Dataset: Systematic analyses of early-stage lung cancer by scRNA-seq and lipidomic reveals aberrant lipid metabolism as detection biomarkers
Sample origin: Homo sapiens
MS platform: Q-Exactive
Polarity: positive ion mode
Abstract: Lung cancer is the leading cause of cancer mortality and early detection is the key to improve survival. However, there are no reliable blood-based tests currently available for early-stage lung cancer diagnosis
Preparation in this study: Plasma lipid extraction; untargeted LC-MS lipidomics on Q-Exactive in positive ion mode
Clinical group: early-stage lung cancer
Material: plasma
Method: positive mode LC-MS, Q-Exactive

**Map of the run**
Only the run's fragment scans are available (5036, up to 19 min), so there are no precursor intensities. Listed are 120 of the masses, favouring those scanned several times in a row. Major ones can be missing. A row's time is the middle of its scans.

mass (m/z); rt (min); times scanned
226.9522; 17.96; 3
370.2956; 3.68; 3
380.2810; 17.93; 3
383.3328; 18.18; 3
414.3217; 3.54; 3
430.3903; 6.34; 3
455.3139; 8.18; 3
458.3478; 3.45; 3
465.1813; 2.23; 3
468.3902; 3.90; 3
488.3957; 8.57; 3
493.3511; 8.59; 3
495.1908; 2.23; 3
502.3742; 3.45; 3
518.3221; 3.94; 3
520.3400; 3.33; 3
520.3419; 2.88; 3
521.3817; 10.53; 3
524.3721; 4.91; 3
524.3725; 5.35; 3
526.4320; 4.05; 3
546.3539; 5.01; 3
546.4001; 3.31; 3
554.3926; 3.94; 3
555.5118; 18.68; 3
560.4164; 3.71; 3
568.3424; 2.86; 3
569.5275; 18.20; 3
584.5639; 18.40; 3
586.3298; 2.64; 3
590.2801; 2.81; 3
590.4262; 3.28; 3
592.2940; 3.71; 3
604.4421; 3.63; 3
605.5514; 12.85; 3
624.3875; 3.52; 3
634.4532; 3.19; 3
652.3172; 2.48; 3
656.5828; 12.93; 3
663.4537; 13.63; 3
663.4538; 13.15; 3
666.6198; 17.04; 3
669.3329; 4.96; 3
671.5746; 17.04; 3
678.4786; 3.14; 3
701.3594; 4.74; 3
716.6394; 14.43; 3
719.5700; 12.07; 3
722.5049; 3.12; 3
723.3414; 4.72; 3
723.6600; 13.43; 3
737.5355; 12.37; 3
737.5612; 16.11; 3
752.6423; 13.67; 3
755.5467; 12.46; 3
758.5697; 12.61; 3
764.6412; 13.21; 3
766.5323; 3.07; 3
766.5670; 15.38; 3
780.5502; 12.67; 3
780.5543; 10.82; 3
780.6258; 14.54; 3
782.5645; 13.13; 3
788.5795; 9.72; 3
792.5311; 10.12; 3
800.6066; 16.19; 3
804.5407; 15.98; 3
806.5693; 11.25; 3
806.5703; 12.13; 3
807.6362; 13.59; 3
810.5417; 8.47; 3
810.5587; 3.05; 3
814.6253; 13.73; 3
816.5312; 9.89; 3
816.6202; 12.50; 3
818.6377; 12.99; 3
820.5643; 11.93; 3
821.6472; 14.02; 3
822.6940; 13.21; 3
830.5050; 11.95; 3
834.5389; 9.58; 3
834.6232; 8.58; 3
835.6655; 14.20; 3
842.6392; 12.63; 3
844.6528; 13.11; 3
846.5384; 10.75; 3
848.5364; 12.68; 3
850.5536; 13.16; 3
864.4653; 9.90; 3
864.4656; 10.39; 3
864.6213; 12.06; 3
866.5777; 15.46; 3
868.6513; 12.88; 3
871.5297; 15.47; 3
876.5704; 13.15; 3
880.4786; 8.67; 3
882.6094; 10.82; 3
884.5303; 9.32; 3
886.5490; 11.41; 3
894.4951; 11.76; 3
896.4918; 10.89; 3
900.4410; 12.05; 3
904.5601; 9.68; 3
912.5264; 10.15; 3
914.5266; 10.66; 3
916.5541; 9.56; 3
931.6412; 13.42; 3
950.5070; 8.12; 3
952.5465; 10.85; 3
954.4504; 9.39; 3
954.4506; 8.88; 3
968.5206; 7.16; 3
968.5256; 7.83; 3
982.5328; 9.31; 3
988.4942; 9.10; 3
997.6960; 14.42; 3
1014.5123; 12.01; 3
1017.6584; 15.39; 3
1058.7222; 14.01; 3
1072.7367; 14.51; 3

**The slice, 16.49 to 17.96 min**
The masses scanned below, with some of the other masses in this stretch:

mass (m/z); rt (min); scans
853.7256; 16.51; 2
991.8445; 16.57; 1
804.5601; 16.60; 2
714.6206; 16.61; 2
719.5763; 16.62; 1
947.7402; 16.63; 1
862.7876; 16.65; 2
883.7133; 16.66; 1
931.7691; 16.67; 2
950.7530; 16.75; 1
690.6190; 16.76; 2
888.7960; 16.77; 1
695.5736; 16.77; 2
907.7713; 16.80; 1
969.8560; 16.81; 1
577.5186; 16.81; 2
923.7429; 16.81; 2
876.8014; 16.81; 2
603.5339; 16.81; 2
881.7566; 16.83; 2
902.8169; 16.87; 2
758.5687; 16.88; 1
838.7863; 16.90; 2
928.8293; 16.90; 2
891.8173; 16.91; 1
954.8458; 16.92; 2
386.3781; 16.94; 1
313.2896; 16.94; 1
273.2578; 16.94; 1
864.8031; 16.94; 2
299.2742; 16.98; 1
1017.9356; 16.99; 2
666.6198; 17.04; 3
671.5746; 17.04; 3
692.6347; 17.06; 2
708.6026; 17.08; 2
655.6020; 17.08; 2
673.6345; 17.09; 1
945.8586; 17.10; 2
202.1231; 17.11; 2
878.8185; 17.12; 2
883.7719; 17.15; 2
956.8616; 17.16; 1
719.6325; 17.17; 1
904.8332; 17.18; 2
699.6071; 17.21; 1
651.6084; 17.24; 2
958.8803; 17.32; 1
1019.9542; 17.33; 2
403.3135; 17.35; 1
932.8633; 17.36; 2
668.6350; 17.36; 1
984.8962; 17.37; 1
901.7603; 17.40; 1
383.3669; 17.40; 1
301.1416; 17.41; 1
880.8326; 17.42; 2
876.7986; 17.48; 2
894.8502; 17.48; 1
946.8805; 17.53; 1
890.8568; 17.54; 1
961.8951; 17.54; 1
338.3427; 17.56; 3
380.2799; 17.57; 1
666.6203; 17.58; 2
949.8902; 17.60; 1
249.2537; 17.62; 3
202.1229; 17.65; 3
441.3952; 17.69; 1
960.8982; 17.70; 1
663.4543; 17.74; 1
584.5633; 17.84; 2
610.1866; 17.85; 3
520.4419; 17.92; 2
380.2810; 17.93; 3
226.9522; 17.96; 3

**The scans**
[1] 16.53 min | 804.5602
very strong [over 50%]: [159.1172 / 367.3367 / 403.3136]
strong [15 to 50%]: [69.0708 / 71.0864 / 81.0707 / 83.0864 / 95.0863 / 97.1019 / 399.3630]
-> Fragments with one fitting formula: 159.1172 C12H15+, 97.1019 C7H13+, 95.0863 C7H11+, 83.0864 C6H11+, 81.0707 C6H9+, 71.0864 C5H11+, 69.0708 C5H9+.

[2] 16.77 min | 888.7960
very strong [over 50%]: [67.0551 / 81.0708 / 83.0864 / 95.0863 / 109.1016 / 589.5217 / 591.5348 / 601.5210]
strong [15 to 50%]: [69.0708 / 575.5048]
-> Likely formula C56H102O6 ([M+NH4]+, ion C56H106NO6+). Class: Glycerolipids.
Annotated peaks: m/z 601.5210 C39H69O4+; m/z 591.5348 C38H71O4+; m/z 589.5217 C38H69O4+; m/z 575.5048 C37H67O4+; m/z 109.1016 C8H13+; m/z 95.0863 C7H11+; m/z 83.0864 C6H11+; m/z 81.0708 C6H9+; m/z 69.0708 C5H9+; m/z 67.0551 C5H7+

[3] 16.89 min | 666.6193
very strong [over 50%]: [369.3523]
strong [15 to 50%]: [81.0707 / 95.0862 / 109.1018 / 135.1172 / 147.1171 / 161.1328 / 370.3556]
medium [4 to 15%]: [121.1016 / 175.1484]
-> CE 18:2, C45H76O2, [M+NH4]+; cholesteryl ester by its class-specific fragments.
Annotated peaks: m/z 369.3523 C27H45+; m/z 175.1484 C13H19+; m/z 161.1328 C12H17+; m/z 147.1171 C11H15+; m/z 135.1172 C10H15+; m/z 121.1016 C9H13+; m/z 109.1018 C8H13+; m/z 95.0862 C7H11+; m/z 81.0707 C6H9+

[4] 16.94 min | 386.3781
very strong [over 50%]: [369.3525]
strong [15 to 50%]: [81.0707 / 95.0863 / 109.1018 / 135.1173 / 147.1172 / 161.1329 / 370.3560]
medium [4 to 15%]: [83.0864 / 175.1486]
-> The ion is C27H48N+. Class: Steroids and steroid derivatives.
Annotated peaks: m/z 369.3525 C27H45+ (NH3 lost); m/z 175.1486 C13H19+; m/z 161.1329 C12H17+; m/z 147.1172 C11H15+; m/z 135.1173 C10H15+; m/z 109.1018 C8H13+; m/z 95.0863 C7H11+; m/z 83.0864 C6H11+; m/z 81.0707 C6H9+

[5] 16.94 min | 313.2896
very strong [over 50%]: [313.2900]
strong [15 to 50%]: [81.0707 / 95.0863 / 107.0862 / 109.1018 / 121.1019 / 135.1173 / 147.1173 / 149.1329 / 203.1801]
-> The ion is C23H37+.
Annotated peaks: m/z 313.2900 C23H37+ (precursor); m/z 203.1801 C15H23+ (C8H14 lost); m/z 149.1329 C11H17+ (C12H20 lost); m/z 147.1173 C11H15+ (C12H22 lost); m/z 135.1173 C10H15+ (C13H22 lost); m/z 121.1019 C9H13+ (C14H24 lost); m/z 109.1018 C8H13+; m/z 107.0862 C8H11+; m/z 95.0863 C7H11+; m/z 81.0707 C6H9+

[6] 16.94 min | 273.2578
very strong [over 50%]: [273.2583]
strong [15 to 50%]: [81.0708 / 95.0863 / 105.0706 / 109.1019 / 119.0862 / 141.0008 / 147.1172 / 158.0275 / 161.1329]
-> Ion formula probably C20H33+.
Annotated peaks: m/z 273.2583 C20H33+ (precursor); m/z 161.1329 C12H17+ (C8H16 lost); m/z 147.1172 C11H15+ (C9H18 lost); m/z 119.0862 C9H11+ (C11H22 lost); m/z 109.1019 C8H13+ (C12H20 lost); m/z 105.0706 C8H9+ (C12H24 lost); m/z 95.0863 C7H11+ (C13H22 lost); m/z 81.0708 C6H9+ (C14H24 lost)

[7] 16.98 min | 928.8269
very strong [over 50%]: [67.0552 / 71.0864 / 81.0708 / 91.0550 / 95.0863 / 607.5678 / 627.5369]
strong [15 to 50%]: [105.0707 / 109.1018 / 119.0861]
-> Likely formula C59H106O6 ([M+NH4]+, ion C59H110NO6+). Class: Glycerolipids.
Annotated peaks: m/z 627.5369 C41H71O4+; m/z 607.5678 C39H75O4+; m/z 119.0861 C9H11+; m/z 109.1018 C8H13+; m/z 105.0707 C8H9+; m/z 95.0863 C7H11+; m/z 91.0550 C7H7+; m/z 81.0708 C6H9+; m/z 71.0864 C5H11+; m/z 67.0552 C5H7+

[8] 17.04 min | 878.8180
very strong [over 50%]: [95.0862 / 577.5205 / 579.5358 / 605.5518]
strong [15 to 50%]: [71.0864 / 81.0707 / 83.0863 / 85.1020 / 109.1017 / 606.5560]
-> Level 3: TG 52:1 | C55H104O6 | [M+NH4]+.
Annotated peaks: m/z 605.5518 C39H73O4+; m/z 579.5358 C37H71O4+; m/z 577.5205 C37H69O4+; m/z 109.1017 C8H13+; m/z 95.0862 C7H11+; m/z 85.1020 C6H13+; m/z 83.0863 C6H11+; m/z 81.0707 C6H9+; m/z 71.0864 C5H11+

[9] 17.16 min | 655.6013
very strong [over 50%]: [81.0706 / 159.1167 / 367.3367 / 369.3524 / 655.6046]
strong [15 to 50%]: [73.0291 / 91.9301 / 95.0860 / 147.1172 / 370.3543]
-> Ion formula probably C44H79O3+.
Annotated peaks: m/z 655.6046 C44H79O3+ (precursor); m/z 369.3524 C27H45+; m/z 367.3367 C27H43+; m/z 159.1167 C12H15+; m/z 147.1172 C11H15+; m/z 95.0860 C7H11+; m/z 81.0706 C6H9+; m/z 73.0291 C3H5O2+

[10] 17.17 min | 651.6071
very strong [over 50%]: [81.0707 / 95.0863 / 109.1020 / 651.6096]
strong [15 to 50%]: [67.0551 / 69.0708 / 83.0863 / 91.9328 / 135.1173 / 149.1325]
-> Ion formula probably C45H79O2+.
Possible structures for C45H78O2 [M+H]+ (probability): CCCCCC=CCC=CCCCCCCCC(=O)OCC(C)CCCC(C)C1CCC2C3CCC4CCCCC4(C)C3CCC12C 10%; CCCCCC=CCC=CCCCCCCCC(=O)OC1CCC2(C)C(CCC3C2CCC2(C)C(C(C)CCCC(C)C)CCC32)C1 6%; CC(C)CCCC(C)C1CCC2C3CCC4CC(CCCCCC=CCC=CCCCCCCCC(=O)O)CCC4(C)C3CCC12C (in silico) 3%; something else 81%
Annotated peaks: m/z 651.6096 C45H79O2+ (precursor); m/z 149.1325 C11H17+; m/z 135.1173 C10H15+; m/z 109.1020 C8H13+; m/z 95.0863 C7H11+; m/z 83.0863 C6H11+; m/z 81.0707 C6H9+; m/z 69.0708 C5H9+; m/z 67.0551 C5H7+

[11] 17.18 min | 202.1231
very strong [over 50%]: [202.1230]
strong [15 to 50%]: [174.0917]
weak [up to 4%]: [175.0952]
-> [M+H]+ of C13H15NO; best candidate, uncertain: 6-ethoxy-2,4-dimethylquinoline, CCOc1ccc2nc(C)cc(C)c2c1.
Possible structures for C13H15NO [M+H]+ (probability): 6-ethoxy-2,4-dimethylquinoline, CCOc1ccc2nc(C)cc(C)c2c1 66%; something else 34%
Annotated peaks: m/z 202.1230 C13H16NO+ (precursor); m/z 174.0917 C11H12NO+ (C2H4 lost)

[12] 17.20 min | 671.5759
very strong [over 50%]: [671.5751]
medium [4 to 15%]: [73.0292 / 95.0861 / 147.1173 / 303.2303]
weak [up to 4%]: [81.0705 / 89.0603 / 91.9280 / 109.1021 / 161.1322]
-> This mass peaks at the same time as that of scan 3, and together they fit one molecule, C45H76O2, as [M+NH4]+ there and [M+Na]+ here. A weak lead: CE 18:2, C45H76O2, [M+Na]+.
Annotated peaks: m/z 671.5751 C45H76NaO2+ (precursor); m/z 303.2303 C18H32NaO2+; m/z 161.1322 C12H17+; m/z 147.1173 C11H15+; m/z 109.1021 C8H13+; m/z 95.0861 C7H11+; m/z 81.0705 C6H9+; m/z 73.0292 C3H5O2+

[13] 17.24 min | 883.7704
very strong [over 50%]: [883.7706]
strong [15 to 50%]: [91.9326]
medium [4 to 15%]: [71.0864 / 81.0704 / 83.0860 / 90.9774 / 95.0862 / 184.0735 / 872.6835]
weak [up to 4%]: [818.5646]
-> Appears at about the same time as scan 8, and the two masses fit one molecule, C55H104O6, as [M+NH4]+ there and [M+Na]+ here. From this scan alone: Fragments with one fitting formula: 95.0862 C7H11+, 83.0860 C6H11+, 81.0704 C6H9+, 71.0864 C5H11+.

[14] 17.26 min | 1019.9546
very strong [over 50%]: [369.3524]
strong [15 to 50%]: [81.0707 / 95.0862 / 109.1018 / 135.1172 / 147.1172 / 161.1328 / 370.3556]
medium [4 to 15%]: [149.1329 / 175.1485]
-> Fragments with one fitting formula: 161.1328 C12H17+, 149.1329 C11H17+, 147.1172 C11H15+, 135.1172 C10H15+, 109.1018 C8H13+, 95.0862 C7H11+, 81.0707 C6H9+.

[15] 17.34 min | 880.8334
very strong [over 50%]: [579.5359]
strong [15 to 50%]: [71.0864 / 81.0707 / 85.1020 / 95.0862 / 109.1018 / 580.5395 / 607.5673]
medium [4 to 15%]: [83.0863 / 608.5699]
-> triacylglycerol; TG 52:0; C55H106O6; [M+NH4]+. Sum composition; the individual chains are not resolved.
Annotated peaks: m/z 607.5673 C39H75O4+; m/z 579.5359 C37H71O4+; m/z 109.1018 C8H13+; m/z 95.0862 C7H11+; m/z 85.1020 C6H13+; m/z 83.0863 C6H11+; m/z 81.0707 C6H9+; m/z 71.0864 C5H11+

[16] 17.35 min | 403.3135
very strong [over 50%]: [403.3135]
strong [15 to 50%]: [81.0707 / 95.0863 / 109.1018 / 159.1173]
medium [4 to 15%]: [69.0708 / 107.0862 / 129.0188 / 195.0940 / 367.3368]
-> Neutral losses: HCl to 367.3368. Fragments with one fitting formula: 159.1173 C12H15+, 109.1018 C8H13+, 107.0862 C8H11+, 95.0863 C7H11+, 81.0707 C6H9+, 69.0708 C5H9+.

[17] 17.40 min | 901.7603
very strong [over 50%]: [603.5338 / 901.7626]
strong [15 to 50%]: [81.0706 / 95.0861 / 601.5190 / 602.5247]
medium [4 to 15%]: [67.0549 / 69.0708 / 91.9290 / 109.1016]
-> Comes out with scan 15, and the two masses fit one molecule, C55H106O6, as [M+NH4]+ there and [M+K]+ here. That would make the ion C55H106KO6+.
Annotated peaks: m/z 901.7626 C55H106KO6+ (precursor); m/z 603.5338 C39H71O4+; m/z 109.1016 C8H13+; m/z 95.0861 C7H11+; m/z 81.0706 C6H9+; m/z 69.0708 C5H9+; m/z 67.0549 C5H7+

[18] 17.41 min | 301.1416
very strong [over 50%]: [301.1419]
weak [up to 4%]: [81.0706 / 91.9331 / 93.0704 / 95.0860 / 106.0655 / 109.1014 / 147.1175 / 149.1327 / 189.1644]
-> Ion formula probably C13H21N2O6+. This spectrum alone may not be enough to confirm it.
Annotated peaks: m/z 301.1419 C13H21N2O6+ (precursor); m/z 149.1327 C11H17+ (C2H4N2O6 lost); m/z 147.1175 C11H15+ (C2H6N2O6 lost); m/z 109.1014 C8H13+ (C5H8N2O6 lost); m/z 106.0655 C7H8N+ (C6H13NO6 lost); m/z 95.0860 C7H11+; m/z 93.0704 C7H9+; m/z 81.0706 C6H9+

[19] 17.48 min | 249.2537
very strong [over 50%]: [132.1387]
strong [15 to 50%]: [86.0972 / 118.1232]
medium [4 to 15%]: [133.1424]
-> Fragments with one fitting formula: 132.1387 C7H18NO+, 118.1232 C6H16NO+.

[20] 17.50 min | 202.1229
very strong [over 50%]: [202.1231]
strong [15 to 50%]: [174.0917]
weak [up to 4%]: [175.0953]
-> [M+H]+ of C13H15NO; best candidate, uncertain: 6-ethoxy-2,4-dimethylquinoline, CCOc1ccc2nc(C)cc(C)c2c1.
Possible structures for C13H15NO [M+H]+ (probability): 6-ethoxy-2,4-dimethylquinoline, CCOc1ccc2nc(C)cc(C)c2c1 66%; something else 34%
Annotated peaks: m/z 202.1231 C13H16NO+ (precursor); m/z 174.0917 C11H12NO+ (C2H4 lost)

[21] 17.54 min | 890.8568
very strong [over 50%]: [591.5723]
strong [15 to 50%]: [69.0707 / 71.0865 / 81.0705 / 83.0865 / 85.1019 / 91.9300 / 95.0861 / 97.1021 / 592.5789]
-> Ion formula probably C57H112NO5+.
Annotated peaks: m/z 591.5723 C39H75O3+; m/z 97.1021 C7H13+; m/z 95.0861 C7H11+; m/z 85.1019 C6H13+; m/z 83.0865 C6H11+; m/z 81.0705 C6H9+; m/z 71.0865 C5H11+; m/z 69.0707 C5H9+

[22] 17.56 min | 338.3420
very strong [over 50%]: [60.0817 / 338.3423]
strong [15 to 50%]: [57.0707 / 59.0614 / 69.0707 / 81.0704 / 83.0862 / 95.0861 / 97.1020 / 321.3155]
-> Likely formula C22H43NO ([M+H]+, ion C22H44NO+).
Annotated peaks: m/z 338.3423 C22H44NO+ (precursor); m/z 321.3155 C22H41O+ (NH3 lost); m/z 97.1020 C7H13+; m/z 95.0861 C7H11+; m/z 83.0862 C6H11+; m/z 81.0704 C6H9+; m/z 69.0707 C5H9+; m/z 60.0817 C3H10N+; m/z 57.0707 C4H9+

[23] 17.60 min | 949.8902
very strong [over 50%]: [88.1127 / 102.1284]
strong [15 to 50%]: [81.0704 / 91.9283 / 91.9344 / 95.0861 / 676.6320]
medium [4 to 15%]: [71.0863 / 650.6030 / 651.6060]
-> The ion is C59H117N2O6+. This ion alone may not settle the call.
Annotated peaks: m/z 676.6320 C43H82NO4+; m/z 651.6060 C40H79N2O4+; m/z 102.1284 C6H16N+; m/z 95.0861 C7H11+; m/z 88.1127 C5H14N+; m/z 81.0704 C6H9+; m/z 71.0863 C5H11+

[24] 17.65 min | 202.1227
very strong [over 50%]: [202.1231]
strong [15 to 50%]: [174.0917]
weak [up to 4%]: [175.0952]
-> [M+H]+ of C13H15NO; best candidate, uncertain: 6-ethoxy-2,4-dimethylquinoline, CCOc1ccc2nc(C)cc(C)c2c1.
Possible structures for C13H15NO [M+H]+ (probability): 6-ethoxy-2,4-dimethylquinoline, CCOc1ccc2nc(C)cc(C)c2c1 66%; something else 34%
Annotated peaks: m/z 202.1231 C13H16NO+ (precursor); m/z 174.0917 C11H12NO+ (C2H4 lost)

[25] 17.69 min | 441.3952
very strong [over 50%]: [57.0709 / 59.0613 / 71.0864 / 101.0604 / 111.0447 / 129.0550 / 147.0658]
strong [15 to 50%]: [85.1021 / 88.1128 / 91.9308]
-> Likely formula C27H52O4 ([M+H]+, ion C27H53O4+). Class: Fatty Acyls.
Possible structures for C27H52O4 [M+H]+ (probability): CCCCCCCCCCCCCOC(=O)CCCCC(=O)OCCCCCCCC (in silico) 14%; something else 86%
Annotated peaks: m/z 147.0658 C6H11O4+; m/z 129.0550 C6H9O3+; m/z 111.0447 C6H7O2+; m/z 101.0604 C5H9O2+; m/z 85.1021 C6H13+; m/z 71.0864 C5H11+; m/z 57.0709 C4H9+

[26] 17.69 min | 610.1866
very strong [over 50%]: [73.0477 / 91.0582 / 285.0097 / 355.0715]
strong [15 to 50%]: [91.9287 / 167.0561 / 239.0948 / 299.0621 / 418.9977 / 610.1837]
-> Reads as siloxane background ion.

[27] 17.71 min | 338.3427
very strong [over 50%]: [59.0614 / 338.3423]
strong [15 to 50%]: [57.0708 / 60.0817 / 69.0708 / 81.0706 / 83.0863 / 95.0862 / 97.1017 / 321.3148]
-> Likely formula C22H43NO ([M+H]+, ion C22H44NO+).
Annotated peaks: m/z 338.3423 C22H44NO+ (precursor); m/z 321.3148 C22H41O+ (NH3 lost); m/z 97.1017 C7H13+; m/z 95.0862 C7H11+; m/z 83.0863 C6H11+; m/z 81.0706 C6H9+; m/z 69.0708 C5H9+; m/z 60.0817 C3H10N+; m/z 57.0708 C4H9+

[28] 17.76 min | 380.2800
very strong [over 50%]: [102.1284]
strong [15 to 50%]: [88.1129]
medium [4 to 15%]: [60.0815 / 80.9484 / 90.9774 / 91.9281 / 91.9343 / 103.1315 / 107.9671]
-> Fragments with one fitting formula: 102.1284 C6H16N+, 88.1129 C5H14N+. Ranked ion formulas (unconfirmed): C22H38NO4+ 0.50.

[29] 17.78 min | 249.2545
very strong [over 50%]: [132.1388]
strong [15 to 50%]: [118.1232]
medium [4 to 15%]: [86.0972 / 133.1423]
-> Fragments with one fitting formula: 132.1388 C7H18NO+, 118.1232 C6H16NO+.

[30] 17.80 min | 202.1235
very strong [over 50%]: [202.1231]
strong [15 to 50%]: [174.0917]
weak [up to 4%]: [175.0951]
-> [M+H]+ of C13H15NO; best candidate, uncertain: 6-ethoxy-2,4-dimethylquinoline, CCOc1ccc2nc(C)cc(C)c2c1.
Possible structures for C13H15NO [M+H]+ (probability): 6-ethoxy-2,4-dimethylquinoline, CCOc1ccc2nc(C)cc(C)c2c1 66%; something else 34%
Annotated peaks: m/z 202.1231 C13H16NO+ (precursor); m/z 174.0917 C11H12NO+ (C2H4 lost)

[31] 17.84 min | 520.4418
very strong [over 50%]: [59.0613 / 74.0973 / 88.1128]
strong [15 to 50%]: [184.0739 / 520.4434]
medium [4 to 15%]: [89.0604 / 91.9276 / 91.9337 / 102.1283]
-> Fragments with one fitting formula: 102.1283 C6H16N+, 89.0604 C4H9O2+, 88.1128 C5H14N+, 74.0973 C4H12N+, 59.0613 C2H7N2+.

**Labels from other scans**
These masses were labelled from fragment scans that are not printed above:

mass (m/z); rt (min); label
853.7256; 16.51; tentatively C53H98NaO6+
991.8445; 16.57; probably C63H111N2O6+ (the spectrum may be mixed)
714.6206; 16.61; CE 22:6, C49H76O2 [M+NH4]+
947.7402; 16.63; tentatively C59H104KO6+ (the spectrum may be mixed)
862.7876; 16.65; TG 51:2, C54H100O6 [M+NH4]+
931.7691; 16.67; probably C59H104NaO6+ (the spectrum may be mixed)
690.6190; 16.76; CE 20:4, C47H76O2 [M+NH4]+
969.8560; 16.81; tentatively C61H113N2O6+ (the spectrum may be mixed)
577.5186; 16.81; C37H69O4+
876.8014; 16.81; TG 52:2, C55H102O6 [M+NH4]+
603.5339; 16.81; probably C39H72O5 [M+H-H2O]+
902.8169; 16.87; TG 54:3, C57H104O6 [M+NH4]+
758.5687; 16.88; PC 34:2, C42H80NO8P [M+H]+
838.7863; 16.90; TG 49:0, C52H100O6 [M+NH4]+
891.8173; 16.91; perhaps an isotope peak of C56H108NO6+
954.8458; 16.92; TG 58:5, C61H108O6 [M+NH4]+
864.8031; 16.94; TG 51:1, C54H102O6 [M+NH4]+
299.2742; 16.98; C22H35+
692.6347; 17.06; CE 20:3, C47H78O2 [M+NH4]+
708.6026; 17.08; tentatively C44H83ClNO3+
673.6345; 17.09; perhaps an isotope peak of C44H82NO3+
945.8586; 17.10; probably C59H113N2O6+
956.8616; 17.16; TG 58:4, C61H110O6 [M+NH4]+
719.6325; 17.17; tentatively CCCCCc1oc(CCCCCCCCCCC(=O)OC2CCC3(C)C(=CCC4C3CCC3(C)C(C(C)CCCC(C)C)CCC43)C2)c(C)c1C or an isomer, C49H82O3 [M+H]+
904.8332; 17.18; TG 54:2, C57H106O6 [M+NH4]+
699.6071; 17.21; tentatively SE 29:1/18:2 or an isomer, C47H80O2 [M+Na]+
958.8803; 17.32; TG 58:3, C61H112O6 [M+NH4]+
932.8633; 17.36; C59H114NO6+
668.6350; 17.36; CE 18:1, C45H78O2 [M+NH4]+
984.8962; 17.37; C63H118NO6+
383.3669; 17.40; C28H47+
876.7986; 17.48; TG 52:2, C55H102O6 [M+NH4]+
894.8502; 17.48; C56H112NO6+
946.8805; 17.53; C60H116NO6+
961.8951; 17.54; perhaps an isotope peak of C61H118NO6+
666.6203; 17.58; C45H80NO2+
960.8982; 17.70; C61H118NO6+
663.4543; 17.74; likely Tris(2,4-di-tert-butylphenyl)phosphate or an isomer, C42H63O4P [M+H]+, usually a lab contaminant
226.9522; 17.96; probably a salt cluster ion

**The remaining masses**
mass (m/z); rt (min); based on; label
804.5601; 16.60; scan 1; no label
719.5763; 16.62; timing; probably [M+Na]+ of the molecule that gives 714.6206 (CE 22:6)
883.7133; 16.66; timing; probably [M+K]+ of the molecule that gives 862.7876 (TG 51:2)
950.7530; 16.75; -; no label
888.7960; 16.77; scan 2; probably C56H102O6 [M+NH4]+
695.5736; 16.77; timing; probably [M+Na]+ of the molecule that gives 690.6190 (CE 20:4)
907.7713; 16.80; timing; probably [M+Na]+ of the molecule that gives 902.8169 (TG 54:3)
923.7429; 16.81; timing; probably [M+K]+ of the molecule that gives 902.8169 (TG 54:3)
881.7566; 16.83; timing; probably [M+Na]+ of the molecule that gives 876.8014 (TG 52:2)
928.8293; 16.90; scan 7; probably C59H106O6 [M+NH4]+
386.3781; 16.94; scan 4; C27H48N+
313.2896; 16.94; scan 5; C23H37+
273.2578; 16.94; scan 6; tentatively C20H33+
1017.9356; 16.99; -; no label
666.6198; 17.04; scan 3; CE 18:2, C45H76O2 [M+NH4]+
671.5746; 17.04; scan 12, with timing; probably [M+Na]+ of the molecule that gives 666.6198 (CE 18:2)
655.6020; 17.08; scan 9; tentatively C44H79O3+
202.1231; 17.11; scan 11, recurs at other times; tentatively 6-ethoxy-2,4-dimethylquinoline, C13H15NO [M+H]+ (perhaps background, or a peak's tail)
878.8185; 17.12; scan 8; TG 52:1, C55H104O6 [M+NH4]+
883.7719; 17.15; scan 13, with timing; probably [M+Na]+ of the molecule that gives 878.8185 (TG 52:1)
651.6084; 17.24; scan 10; tentatively C45H79O2+
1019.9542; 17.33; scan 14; no label
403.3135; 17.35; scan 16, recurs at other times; no label (perhaps background, or a peak's tail)
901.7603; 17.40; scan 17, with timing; probably [M+K]+ of the molecule that gives 880.8326 (TG 52:0)
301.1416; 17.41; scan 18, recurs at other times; tentatively C13H21N2O6+ (perhaps background, or a peak's tail)
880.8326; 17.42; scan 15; TG 52:0, C55H106O6 [M+NH4]+
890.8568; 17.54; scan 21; tentatively C57H112NO5+
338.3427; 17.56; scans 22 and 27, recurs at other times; probably C22H43NO [M+H]+ (perhaps background, or a peak's tail)
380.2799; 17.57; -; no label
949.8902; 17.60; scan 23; probably C59H117N2O6+
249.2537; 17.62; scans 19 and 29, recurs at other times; no label (perhaps background, or a peak's tail)
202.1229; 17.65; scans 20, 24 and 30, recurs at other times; tentatively 6-ethoxy-2,4-dimethylquinoline, C13H15NO [M+H]+ (perhaps background, or a peak's tail)
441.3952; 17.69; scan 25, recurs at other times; probably C27H52O4 [M+H]+ (perhaps background, or a peak's tail)
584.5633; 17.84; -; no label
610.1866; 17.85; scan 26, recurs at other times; probably a siloxane background ion (perhaps background, or a peak's tail)
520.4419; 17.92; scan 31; no label
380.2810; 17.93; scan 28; no label

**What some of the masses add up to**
- At 16.61 min, 2 masses probably come from one molecule, CE 22:6 (C49H76O2): 714.6206 [M+NH4]+ and 719.5763 [M+Na]+.
- At 16.65 min, 2 masses probably come from one molecule, TG 51:2 (C54H100O6): 862.7876 [M+NH4]+ and 883.7133 [M+K]+.
- At 16.76 min, 2 masses probably come from one molecule, CE 20:4 (C47H76O2): 690.6190 [M+NH4]+ and 695.5736 [M+Na]+.
- At 16.81 min, 2 masses probably come from one molecule, TG 52:2 (C55H102O6): 876.8014 [M+NH4]+ and 881.7566 [M+Na]+.
- At 16.87 min, 3 masses probably come from one molecule, TG 54:3 (C57H104O6): 902.8169 [M+NH4]+, 907.7713 [M+Na]+ and 923.7429 [M+K]+.
- At 17.04 min, 2 masses probably come from one molecule, CE 18:2 (C45H76O2): 666.6198 [M+NH4]+ and 671.5746 [M+Na]+.
- At 17.12 min, 2 masses probably come from one molecule, TG 52:1 (C55H104O6): 878.8185 [M+NH4]+ and 883.7719 [M+Na]+.
- At 17.42 min, 2 masses probably come from one molecule, TG 52:0 (C55H106O6): 880.8326 [M+NH4]+ and 901.7603 [M+K]+.